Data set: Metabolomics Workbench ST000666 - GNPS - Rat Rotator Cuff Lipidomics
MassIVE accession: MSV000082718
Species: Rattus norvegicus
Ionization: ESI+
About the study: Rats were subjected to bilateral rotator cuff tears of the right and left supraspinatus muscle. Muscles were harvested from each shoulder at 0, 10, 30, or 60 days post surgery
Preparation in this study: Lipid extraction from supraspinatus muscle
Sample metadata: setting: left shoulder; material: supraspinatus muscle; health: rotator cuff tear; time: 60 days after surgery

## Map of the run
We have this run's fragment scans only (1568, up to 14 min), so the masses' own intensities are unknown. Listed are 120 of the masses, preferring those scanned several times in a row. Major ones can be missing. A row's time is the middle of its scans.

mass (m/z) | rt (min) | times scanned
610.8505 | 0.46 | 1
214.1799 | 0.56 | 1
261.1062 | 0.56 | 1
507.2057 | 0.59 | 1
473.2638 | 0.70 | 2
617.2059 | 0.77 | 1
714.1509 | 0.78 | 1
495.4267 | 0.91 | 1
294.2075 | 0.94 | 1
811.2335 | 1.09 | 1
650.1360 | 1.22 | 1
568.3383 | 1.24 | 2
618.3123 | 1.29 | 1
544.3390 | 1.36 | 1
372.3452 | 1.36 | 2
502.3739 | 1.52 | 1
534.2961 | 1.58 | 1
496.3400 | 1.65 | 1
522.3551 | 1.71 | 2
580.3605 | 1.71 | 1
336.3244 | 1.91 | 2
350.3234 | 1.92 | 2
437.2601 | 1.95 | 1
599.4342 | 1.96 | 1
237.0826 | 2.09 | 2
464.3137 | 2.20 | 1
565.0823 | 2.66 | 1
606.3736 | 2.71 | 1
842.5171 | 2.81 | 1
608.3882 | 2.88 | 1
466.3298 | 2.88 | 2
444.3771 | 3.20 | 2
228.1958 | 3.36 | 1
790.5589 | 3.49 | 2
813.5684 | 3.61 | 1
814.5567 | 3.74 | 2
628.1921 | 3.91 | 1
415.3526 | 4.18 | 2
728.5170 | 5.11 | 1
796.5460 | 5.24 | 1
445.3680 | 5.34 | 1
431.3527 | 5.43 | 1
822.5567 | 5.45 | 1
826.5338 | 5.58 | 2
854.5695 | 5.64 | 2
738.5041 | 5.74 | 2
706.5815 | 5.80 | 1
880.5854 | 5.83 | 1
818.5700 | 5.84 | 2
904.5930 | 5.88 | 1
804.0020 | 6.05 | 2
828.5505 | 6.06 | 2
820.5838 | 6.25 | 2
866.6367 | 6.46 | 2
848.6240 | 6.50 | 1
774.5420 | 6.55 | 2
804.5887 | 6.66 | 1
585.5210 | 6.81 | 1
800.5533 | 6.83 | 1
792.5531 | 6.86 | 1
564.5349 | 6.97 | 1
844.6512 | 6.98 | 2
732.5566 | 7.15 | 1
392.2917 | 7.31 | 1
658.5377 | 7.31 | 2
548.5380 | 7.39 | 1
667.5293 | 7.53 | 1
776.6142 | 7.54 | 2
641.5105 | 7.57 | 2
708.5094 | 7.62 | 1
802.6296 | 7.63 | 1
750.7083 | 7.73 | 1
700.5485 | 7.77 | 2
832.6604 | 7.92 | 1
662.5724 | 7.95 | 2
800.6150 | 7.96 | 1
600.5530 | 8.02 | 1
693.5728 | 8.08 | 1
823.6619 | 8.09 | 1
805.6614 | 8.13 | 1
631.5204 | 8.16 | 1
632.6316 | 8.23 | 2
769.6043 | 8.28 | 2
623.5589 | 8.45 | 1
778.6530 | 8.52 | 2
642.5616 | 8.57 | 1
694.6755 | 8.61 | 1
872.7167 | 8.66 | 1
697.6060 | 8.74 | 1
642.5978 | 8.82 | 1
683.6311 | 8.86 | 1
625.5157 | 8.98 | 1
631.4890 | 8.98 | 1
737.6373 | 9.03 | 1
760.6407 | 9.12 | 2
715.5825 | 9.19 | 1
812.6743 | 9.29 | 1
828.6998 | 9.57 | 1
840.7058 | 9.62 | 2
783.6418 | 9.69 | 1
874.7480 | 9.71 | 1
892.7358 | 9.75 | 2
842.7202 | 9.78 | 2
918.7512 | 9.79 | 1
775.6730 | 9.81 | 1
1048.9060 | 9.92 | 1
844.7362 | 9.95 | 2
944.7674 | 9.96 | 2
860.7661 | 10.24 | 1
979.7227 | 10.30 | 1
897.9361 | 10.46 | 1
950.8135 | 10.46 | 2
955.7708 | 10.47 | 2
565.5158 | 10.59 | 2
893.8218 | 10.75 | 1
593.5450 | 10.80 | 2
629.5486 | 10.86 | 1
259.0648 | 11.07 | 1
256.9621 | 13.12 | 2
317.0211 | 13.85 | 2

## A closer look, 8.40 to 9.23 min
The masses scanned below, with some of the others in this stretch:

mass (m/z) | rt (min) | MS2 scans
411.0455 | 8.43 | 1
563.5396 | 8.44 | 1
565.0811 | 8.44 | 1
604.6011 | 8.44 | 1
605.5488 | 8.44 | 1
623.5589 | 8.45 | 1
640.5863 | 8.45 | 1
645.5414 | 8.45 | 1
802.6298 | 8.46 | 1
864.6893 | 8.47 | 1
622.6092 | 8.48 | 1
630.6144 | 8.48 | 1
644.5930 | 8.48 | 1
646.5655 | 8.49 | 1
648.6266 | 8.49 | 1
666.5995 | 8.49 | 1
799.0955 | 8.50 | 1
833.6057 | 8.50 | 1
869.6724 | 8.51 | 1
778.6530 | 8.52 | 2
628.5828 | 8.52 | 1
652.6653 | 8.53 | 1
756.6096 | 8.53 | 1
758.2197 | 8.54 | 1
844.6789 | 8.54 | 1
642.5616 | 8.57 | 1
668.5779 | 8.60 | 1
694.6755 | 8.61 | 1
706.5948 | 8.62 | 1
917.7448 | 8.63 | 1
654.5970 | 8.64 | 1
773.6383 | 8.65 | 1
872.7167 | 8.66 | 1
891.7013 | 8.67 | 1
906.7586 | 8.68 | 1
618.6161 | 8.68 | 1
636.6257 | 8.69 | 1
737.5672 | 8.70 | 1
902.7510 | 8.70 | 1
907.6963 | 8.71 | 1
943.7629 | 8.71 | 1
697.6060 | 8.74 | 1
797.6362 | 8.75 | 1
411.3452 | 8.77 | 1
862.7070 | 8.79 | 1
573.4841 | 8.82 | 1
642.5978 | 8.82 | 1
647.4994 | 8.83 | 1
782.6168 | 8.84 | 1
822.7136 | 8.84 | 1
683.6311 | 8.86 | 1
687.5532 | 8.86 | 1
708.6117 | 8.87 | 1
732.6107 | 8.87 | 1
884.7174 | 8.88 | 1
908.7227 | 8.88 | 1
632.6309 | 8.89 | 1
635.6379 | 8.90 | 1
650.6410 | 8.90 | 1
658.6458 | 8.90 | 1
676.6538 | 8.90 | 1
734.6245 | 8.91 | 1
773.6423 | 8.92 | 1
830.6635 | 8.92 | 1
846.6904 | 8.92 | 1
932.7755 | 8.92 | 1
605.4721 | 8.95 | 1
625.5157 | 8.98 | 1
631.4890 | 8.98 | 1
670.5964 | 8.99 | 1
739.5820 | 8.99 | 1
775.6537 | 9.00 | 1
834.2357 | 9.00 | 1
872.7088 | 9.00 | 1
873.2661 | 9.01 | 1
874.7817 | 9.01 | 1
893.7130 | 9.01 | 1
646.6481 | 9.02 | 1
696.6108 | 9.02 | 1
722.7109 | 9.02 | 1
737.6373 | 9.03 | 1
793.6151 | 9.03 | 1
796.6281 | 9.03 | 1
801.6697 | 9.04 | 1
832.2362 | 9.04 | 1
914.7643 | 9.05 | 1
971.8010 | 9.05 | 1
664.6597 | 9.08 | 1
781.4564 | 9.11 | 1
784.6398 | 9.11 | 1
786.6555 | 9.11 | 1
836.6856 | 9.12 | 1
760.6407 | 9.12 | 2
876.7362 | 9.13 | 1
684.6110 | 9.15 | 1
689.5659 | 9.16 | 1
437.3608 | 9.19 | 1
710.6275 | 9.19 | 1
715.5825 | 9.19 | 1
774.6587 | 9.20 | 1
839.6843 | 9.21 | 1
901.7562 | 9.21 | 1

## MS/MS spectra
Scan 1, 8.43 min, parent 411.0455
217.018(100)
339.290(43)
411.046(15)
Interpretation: Best ion formula, uncertain: C31H7O2+. Possibly formed in the source. Much of the strong signal is not assigned to this ion.

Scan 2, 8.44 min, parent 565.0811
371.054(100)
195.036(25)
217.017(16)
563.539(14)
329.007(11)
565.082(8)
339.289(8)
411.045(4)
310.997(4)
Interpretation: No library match. Candidate ion formulas, none certain: C16H27N2O16P2+ 0.41.

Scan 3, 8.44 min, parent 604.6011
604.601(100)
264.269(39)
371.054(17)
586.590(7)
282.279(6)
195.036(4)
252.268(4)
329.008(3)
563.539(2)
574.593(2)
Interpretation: Ion formula C40H78NO2+; adduct and structure open. Class: Sphingolipids.
Assigned peaks: m/z 604.601 precursor | m/z 574.593 C39H76NO+ | m/z 282.279 C18H36NO+ | m/z 264.269 C18H34N+ | m/z 252.268 C17H34N+

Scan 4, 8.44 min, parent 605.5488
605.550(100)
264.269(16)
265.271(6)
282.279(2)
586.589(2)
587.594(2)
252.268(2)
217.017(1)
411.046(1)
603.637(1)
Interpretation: Ion formula C39H73O4+; adduct and structure open. Another ion of the same compound would help confirm this.

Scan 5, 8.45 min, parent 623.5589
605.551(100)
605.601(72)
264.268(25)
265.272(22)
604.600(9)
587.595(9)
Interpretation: C39H75O5+; most likely C39H74O5 as [M+H]+. No structure assigned. Much of the strong signal is not assigned to this ion.

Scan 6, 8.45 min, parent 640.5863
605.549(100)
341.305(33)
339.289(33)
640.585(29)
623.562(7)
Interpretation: Elutes with scan 5, and together they fit one molecule, C39H74O5, as [M+H]+ there and [M+NH4]+ here. DG 18:0_18:1, C39H74O5, [M+NH4]+; diacylglycerol by its class-specific fragments. Chain lengths come from the fragments; sn-positions and double-bond positions are open.
Assigned peaks: m/z 640.585 precursor | m/z 623.562 C39H75O5+ | m/z 605.549 C39H73O4+ | m/z 341.305 C21H41O3+ | m/z 339.289 C21H39O3+

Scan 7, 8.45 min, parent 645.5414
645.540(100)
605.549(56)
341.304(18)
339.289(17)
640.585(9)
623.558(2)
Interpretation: Appears at about the same time as scan 6, and together they fit one molecule, C39H74O5, as [M+NH4]+ there and [M+Na]+ here. That would make the ion C39H74NaO5+.
Assigned peaks: m/z 645.540 precursor | m/z 341.304 C21H41O3+

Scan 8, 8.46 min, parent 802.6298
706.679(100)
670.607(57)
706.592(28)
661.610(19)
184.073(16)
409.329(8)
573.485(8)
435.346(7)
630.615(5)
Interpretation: Best ion formula, uncertain: C45H89NO8P+.
Assigned peaks: m/z 706.592 C43H81NO4P+ | m/z 661.610 C43H81O4+ | m/z 435.346 C27H47O4+ | m/z 184.073 C5H15NO4P+

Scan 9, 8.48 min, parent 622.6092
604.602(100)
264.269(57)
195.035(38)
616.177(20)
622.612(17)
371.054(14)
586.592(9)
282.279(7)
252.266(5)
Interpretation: Level 3: Cer 18:1;O2/22:0 | C40H79NO3 | [M+H]+. Double-bond positions are not determined.
Assigned peaks: m/z 622.612 precursor | m/z 604.602 C40H78NO2+ | m/z 586.592 C40H76NO+ | m/z 282.279 C18H36NO+ | m/z 264.269 C18H34N+

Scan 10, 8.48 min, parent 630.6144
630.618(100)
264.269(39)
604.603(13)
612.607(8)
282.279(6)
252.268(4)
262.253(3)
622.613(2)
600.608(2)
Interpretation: Ion formula C42H80NO2+; adduct and structure open. Class: Sphingolipids.
Assigned peaks: m/z 630.618 precursor | m/z 612.607 C42H78NO+ | m/z 604.603 C40H78NO2+ | m/z 600.608 C41H78NO+ | m/z 282.279 C18H36NO+ | m/z 264.269 C18H34N+ | m/z 262.253 C18H32N+ | m/z 252.268 C17H34N+

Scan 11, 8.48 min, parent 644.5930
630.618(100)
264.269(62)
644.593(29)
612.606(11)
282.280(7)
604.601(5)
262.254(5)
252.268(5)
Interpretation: Comes out with scan 9, and the two masses fit one molecule, C40H79NO3, as [M+H]+ there and [M+Na]+ here. That would make the ion C40H79NNaO3+.

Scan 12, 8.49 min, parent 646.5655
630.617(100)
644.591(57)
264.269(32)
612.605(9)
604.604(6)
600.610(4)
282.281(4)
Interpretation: Likely inorganic or metal-containing ion.

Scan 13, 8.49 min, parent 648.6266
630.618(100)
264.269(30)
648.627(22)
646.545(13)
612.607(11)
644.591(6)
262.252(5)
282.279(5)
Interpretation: [M+H]+ of Cer 18:1;O2/24:1, C42H81NO3 (rule-based lipid annotation).
Assigned peaks: m/z 648.627 precursor | m/z 630.618 C42H80NO2+ | m/z 612.607 C42H78NO+ | m/z 282.279 C18H36NO+ | m/z 264.269 C18H34N+ | m/z 262.252 C18H32N+

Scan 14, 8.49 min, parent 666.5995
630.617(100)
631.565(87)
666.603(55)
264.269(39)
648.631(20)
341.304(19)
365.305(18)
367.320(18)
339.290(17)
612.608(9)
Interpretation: Ion formula C41H80NO5+; adduct and structure open.
Assigned peaks: m/z 666.603 precursor | m/z 631.565 C41H75O4+ | m/z 367.320 C23H43O3+ | m/z 365.305 C23H41O3+ | m/z 341.304 C21H41O3+ | m/z 339.290 C21H39O3+ | m/z 264.269 C18H34N+

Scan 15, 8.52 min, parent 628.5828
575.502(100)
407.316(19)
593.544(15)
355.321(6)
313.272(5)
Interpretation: Ion formula C38H78NO5+; adduct and structure open. Much of the strong signal is not assigned to this ion.

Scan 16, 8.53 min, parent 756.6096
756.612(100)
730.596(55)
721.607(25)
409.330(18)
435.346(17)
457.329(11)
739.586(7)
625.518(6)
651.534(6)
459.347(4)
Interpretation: Level 4: C47H82NO6+.
Assigned peaks: m/z 756.612 precursor | m/z 739.586 C47H79O6+ | m/z 730.596 C45H80NO6+ | m/z 651.534 C43H71O4+ | m/z 625.518 C41H69O4+ | m/z 459.347 C29H47O4+ | m/z 435.346 C27H47O4+ | m/z 409.330 C25H45O4+

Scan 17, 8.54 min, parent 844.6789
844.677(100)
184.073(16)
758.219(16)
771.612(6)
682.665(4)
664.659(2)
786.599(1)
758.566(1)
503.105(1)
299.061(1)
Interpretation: Lipid: PC 40:1 (C48H94NO8P, [M+H]+).
Assigned peaks: m/z 844.677 precursor | m/z 786.599 C44H85NO8P+ | m/z 758.566 C42H81NO8P+ | m/z 664.659 C43H86NO3+ | m/z 184.073 C5H15NO4P+

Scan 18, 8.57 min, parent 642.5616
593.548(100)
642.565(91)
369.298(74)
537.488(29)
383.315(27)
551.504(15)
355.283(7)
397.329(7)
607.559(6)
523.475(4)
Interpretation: Ion formula C38H76NO6+; adduct and structure open. A better scan would help confirm this.

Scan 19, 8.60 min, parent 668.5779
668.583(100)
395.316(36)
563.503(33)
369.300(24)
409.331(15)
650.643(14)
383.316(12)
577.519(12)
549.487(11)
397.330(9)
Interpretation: Ion formula C40H78NO6+; adduct and structure open. Class: Glycerolipids.
Assigned peaks: m/z 668.583 precursor | m/z 577.519 C37H69O4+ | m/z 563.503 C36H67O4+ | m/z 549.487 C35H65O4+ | m/z 409.331 C25H45O4+ | m/z 397.330 C24H45O4+ | m/z 395.316 C24H43O4+ | m/z 383.316 C23H43O4+ | m/z 369.300 C22H41O4+

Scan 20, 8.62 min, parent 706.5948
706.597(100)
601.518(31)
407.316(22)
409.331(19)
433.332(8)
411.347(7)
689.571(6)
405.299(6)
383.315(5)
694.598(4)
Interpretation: Lipid: TG 40:3 (C43H76O6, [M+NH4]+). Only the total of carbons and double bonds is known.
Assigned peaks: m/z 706.597 precursor | m/z 689.571 C43H77O6+ | m/z 601.518 C39H69O4+ | m/z 433.332 C27H45O4+ | m/z 411.347 C25H47O4+ | m/z 409.331 C25H45O4+ | m/z 407.316 C25H43O4+ | m/z 405.299 C25H41O4+ | m/z 383.315 C23H43O4+

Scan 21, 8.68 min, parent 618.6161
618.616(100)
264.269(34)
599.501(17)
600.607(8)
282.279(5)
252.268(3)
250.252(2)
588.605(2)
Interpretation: Ion formula C41H80NO2+; adduct and structure open.
Assigned peaks: m/z 618.616 precursor | m/z 600.607 C41H78NO+ | m/z 282.279 C18H36NO+ | m/z 264.269 C18H34N+ | m/z 252.268 C17H34N+ | m/z 250.252 C17H32N+

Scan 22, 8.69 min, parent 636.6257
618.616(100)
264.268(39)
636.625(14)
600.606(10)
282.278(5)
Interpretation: Lipid: Cer 18:1;O2/23:0 (C41H81NO3, [M+H]+). Double-bond positions are not determined.
Assigned peaks: m/z 636.625 precursor | m/z 618.616 C41H80NO2+ | m/z 600.606 C41H78NO+ | m/z 282.278 C18H36NO+ | m/z 264.268 C18H34N+

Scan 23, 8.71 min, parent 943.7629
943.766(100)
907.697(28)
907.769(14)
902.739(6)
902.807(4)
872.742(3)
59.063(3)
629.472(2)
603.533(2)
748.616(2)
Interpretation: Best ion formula, uncertain: C57H103N2O8+. Another ion of the same compound would help confirm this.

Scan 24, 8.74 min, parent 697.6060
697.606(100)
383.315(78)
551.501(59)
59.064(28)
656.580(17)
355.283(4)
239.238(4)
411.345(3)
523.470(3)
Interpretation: Ion formula C41H81N2O6+; adduct and structure open. Another ion of the same compound would help confirm this.
Assigned peaks: m/z 697.606 precursor | m/z 656.580 C39H78NO6+ | m/z 383.315 C23H43O4+ | m/z 355.283 C21H39O4+ | m/z 239.238 C16H31O+

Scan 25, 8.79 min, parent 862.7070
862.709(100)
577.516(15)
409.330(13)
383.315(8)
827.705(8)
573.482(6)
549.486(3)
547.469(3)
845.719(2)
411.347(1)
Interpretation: Lipid HexCer 44:1;O2 (C50H97NO8, [M+Na]+); chains and positions are not fixed. Another ion of the same compound would help confirm this.
Assigned peaks: m/z 862.709 precursor | m/z 577.516 C35H70NaO4+ | m/z 547.469 C33H64NaO4+

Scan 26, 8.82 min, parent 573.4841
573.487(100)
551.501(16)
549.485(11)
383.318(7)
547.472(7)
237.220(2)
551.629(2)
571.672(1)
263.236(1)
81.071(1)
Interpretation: Best ion formula, uncertain: C36H62N4Na+.

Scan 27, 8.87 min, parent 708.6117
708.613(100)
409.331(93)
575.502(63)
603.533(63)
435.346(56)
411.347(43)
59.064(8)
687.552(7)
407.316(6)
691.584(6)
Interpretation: [M+NH4]+ of TG 40:2, C43H78O6 (rule-based lipid annotation). Only the total of carbons and double bonds is known.
Assigned peaks: m/z 708.613 precursor | m/z 603.533 C39H71O4+ | m/z 575.502 C37H67O4+ | m/z 435.346 C27H47O4+ | m/z 411.347 C25H47O4+ | m/z 409.331 C25H45O4+ | m/z 407.316 C25H43O4+

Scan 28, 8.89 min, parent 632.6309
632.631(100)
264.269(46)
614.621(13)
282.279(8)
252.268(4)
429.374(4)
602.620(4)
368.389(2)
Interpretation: Ion formula C42H82NO2+; adduct and structure open. Class: Sphingolipids.
Assigned peaks: m/z 632.631 precursor | m/z 614.621 C42H80NO+ | m/z 368.389 C24H50NO+ | m/z 282.279 C18H36NO+ | m/z 264.269 C18H34N+ | m/z 252.268 C17H34N+

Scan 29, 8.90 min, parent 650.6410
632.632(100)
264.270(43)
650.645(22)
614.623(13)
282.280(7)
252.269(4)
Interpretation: Level 3: Cer 18:1;O2/24:0 | C42H83NO3 | [M+H]+.
Assigned peaks: m/z 650.645 precursor | m/z 632.632 C42H82NO2+ | m/z 614.623 C42H80NO+ | m/z 282.280 C18H36NO+ | m/z 264.270 C18H34N+ | m/z 252.269 C17H34N+

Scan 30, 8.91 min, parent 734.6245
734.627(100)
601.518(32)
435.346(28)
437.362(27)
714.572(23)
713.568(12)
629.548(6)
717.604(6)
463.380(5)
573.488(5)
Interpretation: triacylglycerol; TG 42:3; C45H80O6; [M+NH4]+. Sum composition; the individual chains are not resolved.
Assigned peaks: m/z 734.627 precursor | m/z 717.604 C45H81O6+ | m/z 629.548 C41H73O4+ | m/z 601.518 C39H69O4+ | m/z 573.488 C37H65O4+ | m/z 463.380 C29H51O4+ | m/z 437.362 C27H49O4+ | m/z 435.346 C27H47O4+

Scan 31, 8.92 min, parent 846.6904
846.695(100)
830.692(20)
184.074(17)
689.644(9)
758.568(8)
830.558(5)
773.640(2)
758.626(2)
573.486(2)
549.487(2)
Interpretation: phosphatidylcholine; PC 40:0; C48H96NO8P; [M+H]+.
Assigned peaks: m/z 846.695 precursor | m/z 773.640 C45H90O7P+ | m/z 758.626 C47H85NO4P+ | m/z 689.644 C45H85O4+ | m/z 549.487 C35H65O4+ | m/z 184.074 C5H15NO4P+

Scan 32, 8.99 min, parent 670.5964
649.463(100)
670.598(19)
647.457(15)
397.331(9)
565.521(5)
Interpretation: Best ion formula, uncertain: C40H80NO6+. Much of the strong signal is not assigned to this ion.

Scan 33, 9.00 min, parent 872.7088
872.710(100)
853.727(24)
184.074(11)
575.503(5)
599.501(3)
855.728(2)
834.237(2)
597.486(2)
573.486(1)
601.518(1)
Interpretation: Best ion formula, uncertain: C50H99NO8P+. A better scan would help confirm this.

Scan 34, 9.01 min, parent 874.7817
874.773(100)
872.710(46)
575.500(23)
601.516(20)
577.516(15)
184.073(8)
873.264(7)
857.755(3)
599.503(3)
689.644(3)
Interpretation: Level 3: TG 52:3 | C55H100O6 | [M+NH4]+. Sum composition; the individual chains are not resolved.
Assigned peaks: m/z 689.644 C45H85O4+

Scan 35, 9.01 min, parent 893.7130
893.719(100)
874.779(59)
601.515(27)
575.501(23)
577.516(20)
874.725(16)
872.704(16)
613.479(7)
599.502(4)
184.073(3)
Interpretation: Best ion formula, uncertain: C55H98NaO7+. Another ion of the same compound would help confirm this.

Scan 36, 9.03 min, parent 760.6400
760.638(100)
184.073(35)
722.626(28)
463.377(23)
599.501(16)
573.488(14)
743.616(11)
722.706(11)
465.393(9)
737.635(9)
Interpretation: Lipid: TG 44:4 (C47H82O6, [M+NH4]+).
Assigned peaks: m/z 760.638 precursor | m/z 743.616 C47H83O6+ | m/z 573.488 C37H65O4+ | m/z 465.393 C29H53O4+ | m/z 463.377 C29H51O4+

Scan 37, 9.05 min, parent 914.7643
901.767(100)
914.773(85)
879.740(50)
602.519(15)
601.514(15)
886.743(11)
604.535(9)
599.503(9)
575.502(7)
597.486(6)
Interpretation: Best ion formula, uncertain: C57H102NO7+. What was isolated is the M+2 isotope of that ion.

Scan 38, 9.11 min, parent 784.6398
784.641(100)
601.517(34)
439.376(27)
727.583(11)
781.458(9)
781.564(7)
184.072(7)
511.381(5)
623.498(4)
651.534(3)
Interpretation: triacylglycerol; TG 46:6; C49H82O6; [M+NH4]+. Sum composition; the individual chains are not resolved.
Assigned peaks: m/z 784.641 precursor | m/z 651.534 C43H71O4+ | m/z 601.517 C39H69O4+ | m/z 511.381 C33H51O4+ | m/z 439.376 C27H51O4+

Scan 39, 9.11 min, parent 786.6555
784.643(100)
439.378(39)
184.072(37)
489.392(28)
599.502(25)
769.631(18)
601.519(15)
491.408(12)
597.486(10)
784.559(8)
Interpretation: The ion is best explained as C49H88NO6+.
Assigned peaks: m/z 769.631 C49H85O6+ | m/z 601.519 C39H69O4+ | m/z 599.502 C39H67O4+ | m/z 597.486 C39H65O4+ | m/z 491.408 C31H55O4+ | m/z 489.392 C31H53O4+ | m/z 439.378 C27H51O4+

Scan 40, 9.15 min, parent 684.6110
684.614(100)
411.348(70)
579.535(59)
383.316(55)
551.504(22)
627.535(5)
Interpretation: Lipid: TG 38:0 (C41H78O6, [M+NH4]+). Sum composition; the individual chains are not resolved.
Assigned peaks: m/z 684.614 precursor | m/z 579.535 C37H71O4+ | m/z 551.504 C35H67O4+ | m/z 411.348 C25H47O4+ | m/z 383.316 C23H43O4+

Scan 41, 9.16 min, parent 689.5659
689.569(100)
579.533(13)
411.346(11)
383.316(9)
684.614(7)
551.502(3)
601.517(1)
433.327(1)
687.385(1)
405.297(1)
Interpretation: Elutes with scan 40, and the two masses fit one molecule, C41H78O6, as [M+NH4]+ there and [M+Na]+ here. That would make the ion C41H78NaO6+.
Assigned peaks: m/z 689.569 precursor | m/z 433.327 C25H46NaO4+ | m/z 405.297 C23H42NaO4+ | m/z 383.316 C23H43O4+

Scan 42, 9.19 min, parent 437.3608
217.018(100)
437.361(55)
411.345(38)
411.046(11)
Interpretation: Best ion formula, uncertain: C27H49O4+. Possibly formed in the source. Much of the strong signal is not assigned to this ion.

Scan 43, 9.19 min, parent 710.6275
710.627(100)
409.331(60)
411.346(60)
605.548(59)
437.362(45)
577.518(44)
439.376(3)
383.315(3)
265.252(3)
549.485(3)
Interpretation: Lipid: TG 40:1 (C43H80O6, [M+NH4]+). Only the total of carbons and double bonds is known.
Assigned peaks: m/z 710.627 precursor | m/z 605.548 C39H73O4+ | m/z 577.518 C37H69O4+ | m/z 437.362 C27H49O4+ | m/z 411.346 C25H47O4+ | m/z 409.331 C25H45O4+ | m/z 383.315 C23H43O4+ | m/z 265.252 C18H33O+

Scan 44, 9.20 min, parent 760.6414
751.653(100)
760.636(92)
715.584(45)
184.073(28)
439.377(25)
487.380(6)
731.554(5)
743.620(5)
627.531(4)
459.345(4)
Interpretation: Lipid: TG 44:4 (C47H82O6, [M+NH4]+). Sum composition; the individual chains are not resolved.
Assigned peaks: m/z 743.620 C47H83O6+ | m/z 487.380 C31H51O4+ | m/z 459.345 C29H47O4+ | m/z 439.377 C27H51O4+

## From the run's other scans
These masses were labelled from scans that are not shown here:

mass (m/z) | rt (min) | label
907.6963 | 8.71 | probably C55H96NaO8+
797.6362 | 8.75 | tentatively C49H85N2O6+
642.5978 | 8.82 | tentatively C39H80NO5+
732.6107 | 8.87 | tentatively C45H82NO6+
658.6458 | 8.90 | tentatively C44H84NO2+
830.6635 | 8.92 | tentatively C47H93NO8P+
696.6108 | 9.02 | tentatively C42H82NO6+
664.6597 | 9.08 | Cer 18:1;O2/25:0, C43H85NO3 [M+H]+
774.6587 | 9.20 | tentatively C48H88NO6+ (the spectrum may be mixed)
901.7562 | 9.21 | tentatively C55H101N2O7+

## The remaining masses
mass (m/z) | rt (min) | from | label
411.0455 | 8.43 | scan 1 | tentatively C31H7O2+ (the spectrum may be mixed)
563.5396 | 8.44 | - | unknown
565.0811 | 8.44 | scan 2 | unknown
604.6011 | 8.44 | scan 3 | C40H78NO2+
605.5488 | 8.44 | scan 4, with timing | probably [M+H-H2O]+ of the molecule that gives 640.5863 (DG 18:0_18:1)
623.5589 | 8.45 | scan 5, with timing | probably [M+H]+ of the molecule that gives 640.5863 (DG 18:0_18:1)
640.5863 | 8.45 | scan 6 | DG 18:0_18:1, C39H74O5 [M+NH4]+
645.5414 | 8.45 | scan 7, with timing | probably [M+Na]+ of the molecule that gives 640.5863 (DG 18:0_18:1)
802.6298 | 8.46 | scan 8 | tentatively C45H89NO8P+
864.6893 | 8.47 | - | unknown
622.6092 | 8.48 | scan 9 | Cer 18:1;O2/22:0, C40H79NO3 [M+H]+
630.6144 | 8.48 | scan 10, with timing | probably [M+H-H2O]+ of the molecule that gives 648.6266 (Cer 18:1;O2/24:1)
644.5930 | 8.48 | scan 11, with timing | probably [M+Na]+ of the molecule that gives 622.6092 (Cer 18:1;O2/22:0)
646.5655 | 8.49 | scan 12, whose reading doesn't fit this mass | unknown
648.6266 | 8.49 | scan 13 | Cer 18:1;O2/24:1, C42H81NO3 [M+H]+
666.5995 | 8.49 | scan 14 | C41H80NO5+
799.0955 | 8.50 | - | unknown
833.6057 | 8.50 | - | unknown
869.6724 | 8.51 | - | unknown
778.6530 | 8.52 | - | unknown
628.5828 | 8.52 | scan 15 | probably C38H78NO5+ (the spectrum may be mixed)
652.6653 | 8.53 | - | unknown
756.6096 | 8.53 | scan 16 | C47H82NO6+
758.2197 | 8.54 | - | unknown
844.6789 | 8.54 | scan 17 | PC 40:1, C48H94NO8P [M+H]+
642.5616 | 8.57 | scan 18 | probably C38H76NO6+
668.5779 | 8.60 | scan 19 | C40H78NO6+
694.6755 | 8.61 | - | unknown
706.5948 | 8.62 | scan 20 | TG 40:3, C43H76O6 [M+NH4]+
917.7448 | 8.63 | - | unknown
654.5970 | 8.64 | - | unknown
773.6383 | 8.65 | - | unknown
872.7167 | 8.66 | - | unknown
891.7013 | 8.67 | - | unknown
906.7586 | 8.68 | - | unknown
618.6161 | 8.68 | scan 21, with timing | probably [M+H-H2O]+ of the molecule that gives 636.6257 (Cer 18:1;O2/23:0)
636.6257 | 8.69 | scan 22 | Cer 18:1;O2/23:0, C41H81NO3 [M+H]+
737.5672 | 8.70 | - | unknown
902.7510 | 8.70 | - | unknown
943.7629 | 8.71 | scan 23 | tentatively C57H103N2O8+
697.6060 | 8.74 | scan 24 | probably C41H81N2O6+
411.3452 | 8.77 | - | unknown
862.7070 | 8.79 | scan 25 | likely HexCer 44:1;O2, C50H97NO8 [M+Na]+
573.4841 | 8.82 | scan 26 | tentatively C36H62N4Na+
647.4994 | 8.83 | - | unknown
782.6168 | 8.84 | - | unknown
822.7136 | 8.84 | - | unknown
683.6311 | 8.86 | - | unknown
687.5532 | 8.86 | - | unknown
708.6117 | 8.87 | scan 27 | TG 40:2, C43H78O6 [M+NH4]+
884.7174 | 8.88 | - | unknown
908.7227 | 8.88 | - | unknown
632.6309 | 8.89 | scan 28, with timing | probably [M+H-H2O]+ of the molecule that gives 650.6410 (Cer 18:1;O2/24:0)
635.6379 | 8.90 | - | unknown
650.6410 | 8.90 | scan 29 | Cer 18:1;O2/24:0, C42H83NO3 [M+H]+
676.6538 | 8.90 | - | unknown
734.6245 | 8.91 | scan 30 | TG 42:3, C45H80O6 [M+NH4]+
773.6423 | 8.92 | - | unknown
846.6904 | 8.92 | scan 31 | PC 40:0, C48H96NO8P [M+H]+
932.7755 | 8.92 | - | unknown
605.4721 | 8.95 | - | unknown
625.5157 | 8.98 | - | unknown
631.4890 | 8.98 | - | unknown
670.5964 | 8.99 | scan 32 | tentatively C40H80NO6+ (the spectrum may be mixed)
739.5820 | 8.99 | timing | probably [M+Na]+ of the molecule that gives 734.6245 (TG 42:3)
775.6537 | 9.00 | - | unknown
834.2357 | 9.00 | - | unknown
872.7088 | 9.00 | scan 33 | tentatively C50H99NO8P+
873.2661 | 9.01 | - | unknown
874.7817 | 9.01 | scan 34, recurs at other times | TG 52:3, C55H100O6 [M+NH4]+ (perhaps background, or a peak's tail)
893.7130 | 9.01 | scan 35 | tentatively C55H98NaO7+
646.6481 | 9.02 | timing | probably [M+H-H2O]+ of the molecule that gives 664.6597 (Cer 18:1;O2/25:0)
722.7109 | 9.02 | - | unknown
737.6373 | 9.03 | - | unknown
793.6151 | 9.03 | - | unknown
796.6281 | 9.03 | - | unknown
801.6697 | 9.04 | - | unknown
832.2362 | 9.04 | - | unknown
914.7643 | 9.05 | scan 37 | perhaps an isotope peak of C57H102NO7+
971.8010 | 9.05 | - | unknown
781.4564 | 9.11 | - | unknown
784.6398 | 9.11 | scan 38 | TG 46:6, C49H82O6 [M+NH4]+
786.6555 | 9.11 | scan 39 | C49H88NO6+
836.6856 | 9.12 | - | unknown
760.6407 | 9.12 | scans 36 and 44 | TG 44:4, C47H82O6 [M+NH4]+
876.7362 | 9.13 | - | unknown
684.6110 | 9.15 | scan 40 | TG 38:0, C41H78O6 [M+NH4]+
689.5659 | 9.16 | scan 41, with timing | probably [M+Na]+ of the molecule that gives 684.6110 (TG 38:0)
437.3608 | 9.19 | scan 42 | tentatively C27H49O4+ (the spectrum may be mixed)
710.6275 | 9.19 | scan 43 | TG 40:1, C43H80O6 [M+NH4]+
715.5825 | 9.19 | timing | probably [M+Na]+ of the molecule that gives 710.6275 (TG 40:1)
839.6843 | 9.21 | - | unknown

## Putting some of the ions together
- At 8.45 min, 4 masses probably come from one molecule, DG 18:0_18:1 (C39H74O5): 640.5863 [M+NH4]+, 623.5589 [M+H]+, 645.5414 [M+Na]+ and 605.5488 [M+H-H2O]+.
- At 8.48 min, 2 masses probably come from one molecule, Cer 18:1;O2/22:0 (C40H79NO3): 622.6092 [M+H]+ and 644.5930 [M+Na]+.
- At 8.49 min, 2 masses probably come from one molecule, Cer 18:1;O2/24:1 (C42H81NO3): 648.6266 [M+H]+ and 630.6144 [M+H-H2O]+.
- At 8.69 min, 2 masses probably come from one molecule, Cer 18:1;O2/23:0 (C41H81NO3): 636.6257 [M+H]+ and 618.6161 [M+H-H2O]+.
- At 8.90 min, 2 masses probably come from one molecule, Cer 18:1;O2/24:0 (C42H83NO3): 650.6410 [M+H]+ and 632.6309 [M+H-H2O]+.
- At 8.91 min, 2 masses probably come from one molecule, TG 42:3 (C45H80O6): 734.6245 [M+NH4]+ and 739.5820 [M+Na]+.
- At 9.08 min, 2 masses probably come from one molecule, Cer 18:1;O2/25:0 (C43H85NO3): 664.6597 [M+H]+ and 646.6481 [M+H-H2O]+.
- At 9.15 min, 2 masses probably come from one molecule, TG 38:0 (C41H78O6): 684.6110 [M+NH4]+ and 689.5659 [M+Na]+.
- At 9.19 min, 2 masses probably come from one molecule, TG 40:1 (C43H80O6): 710.6275 [M+NH4]+ and 715.5825 [M+Na]+.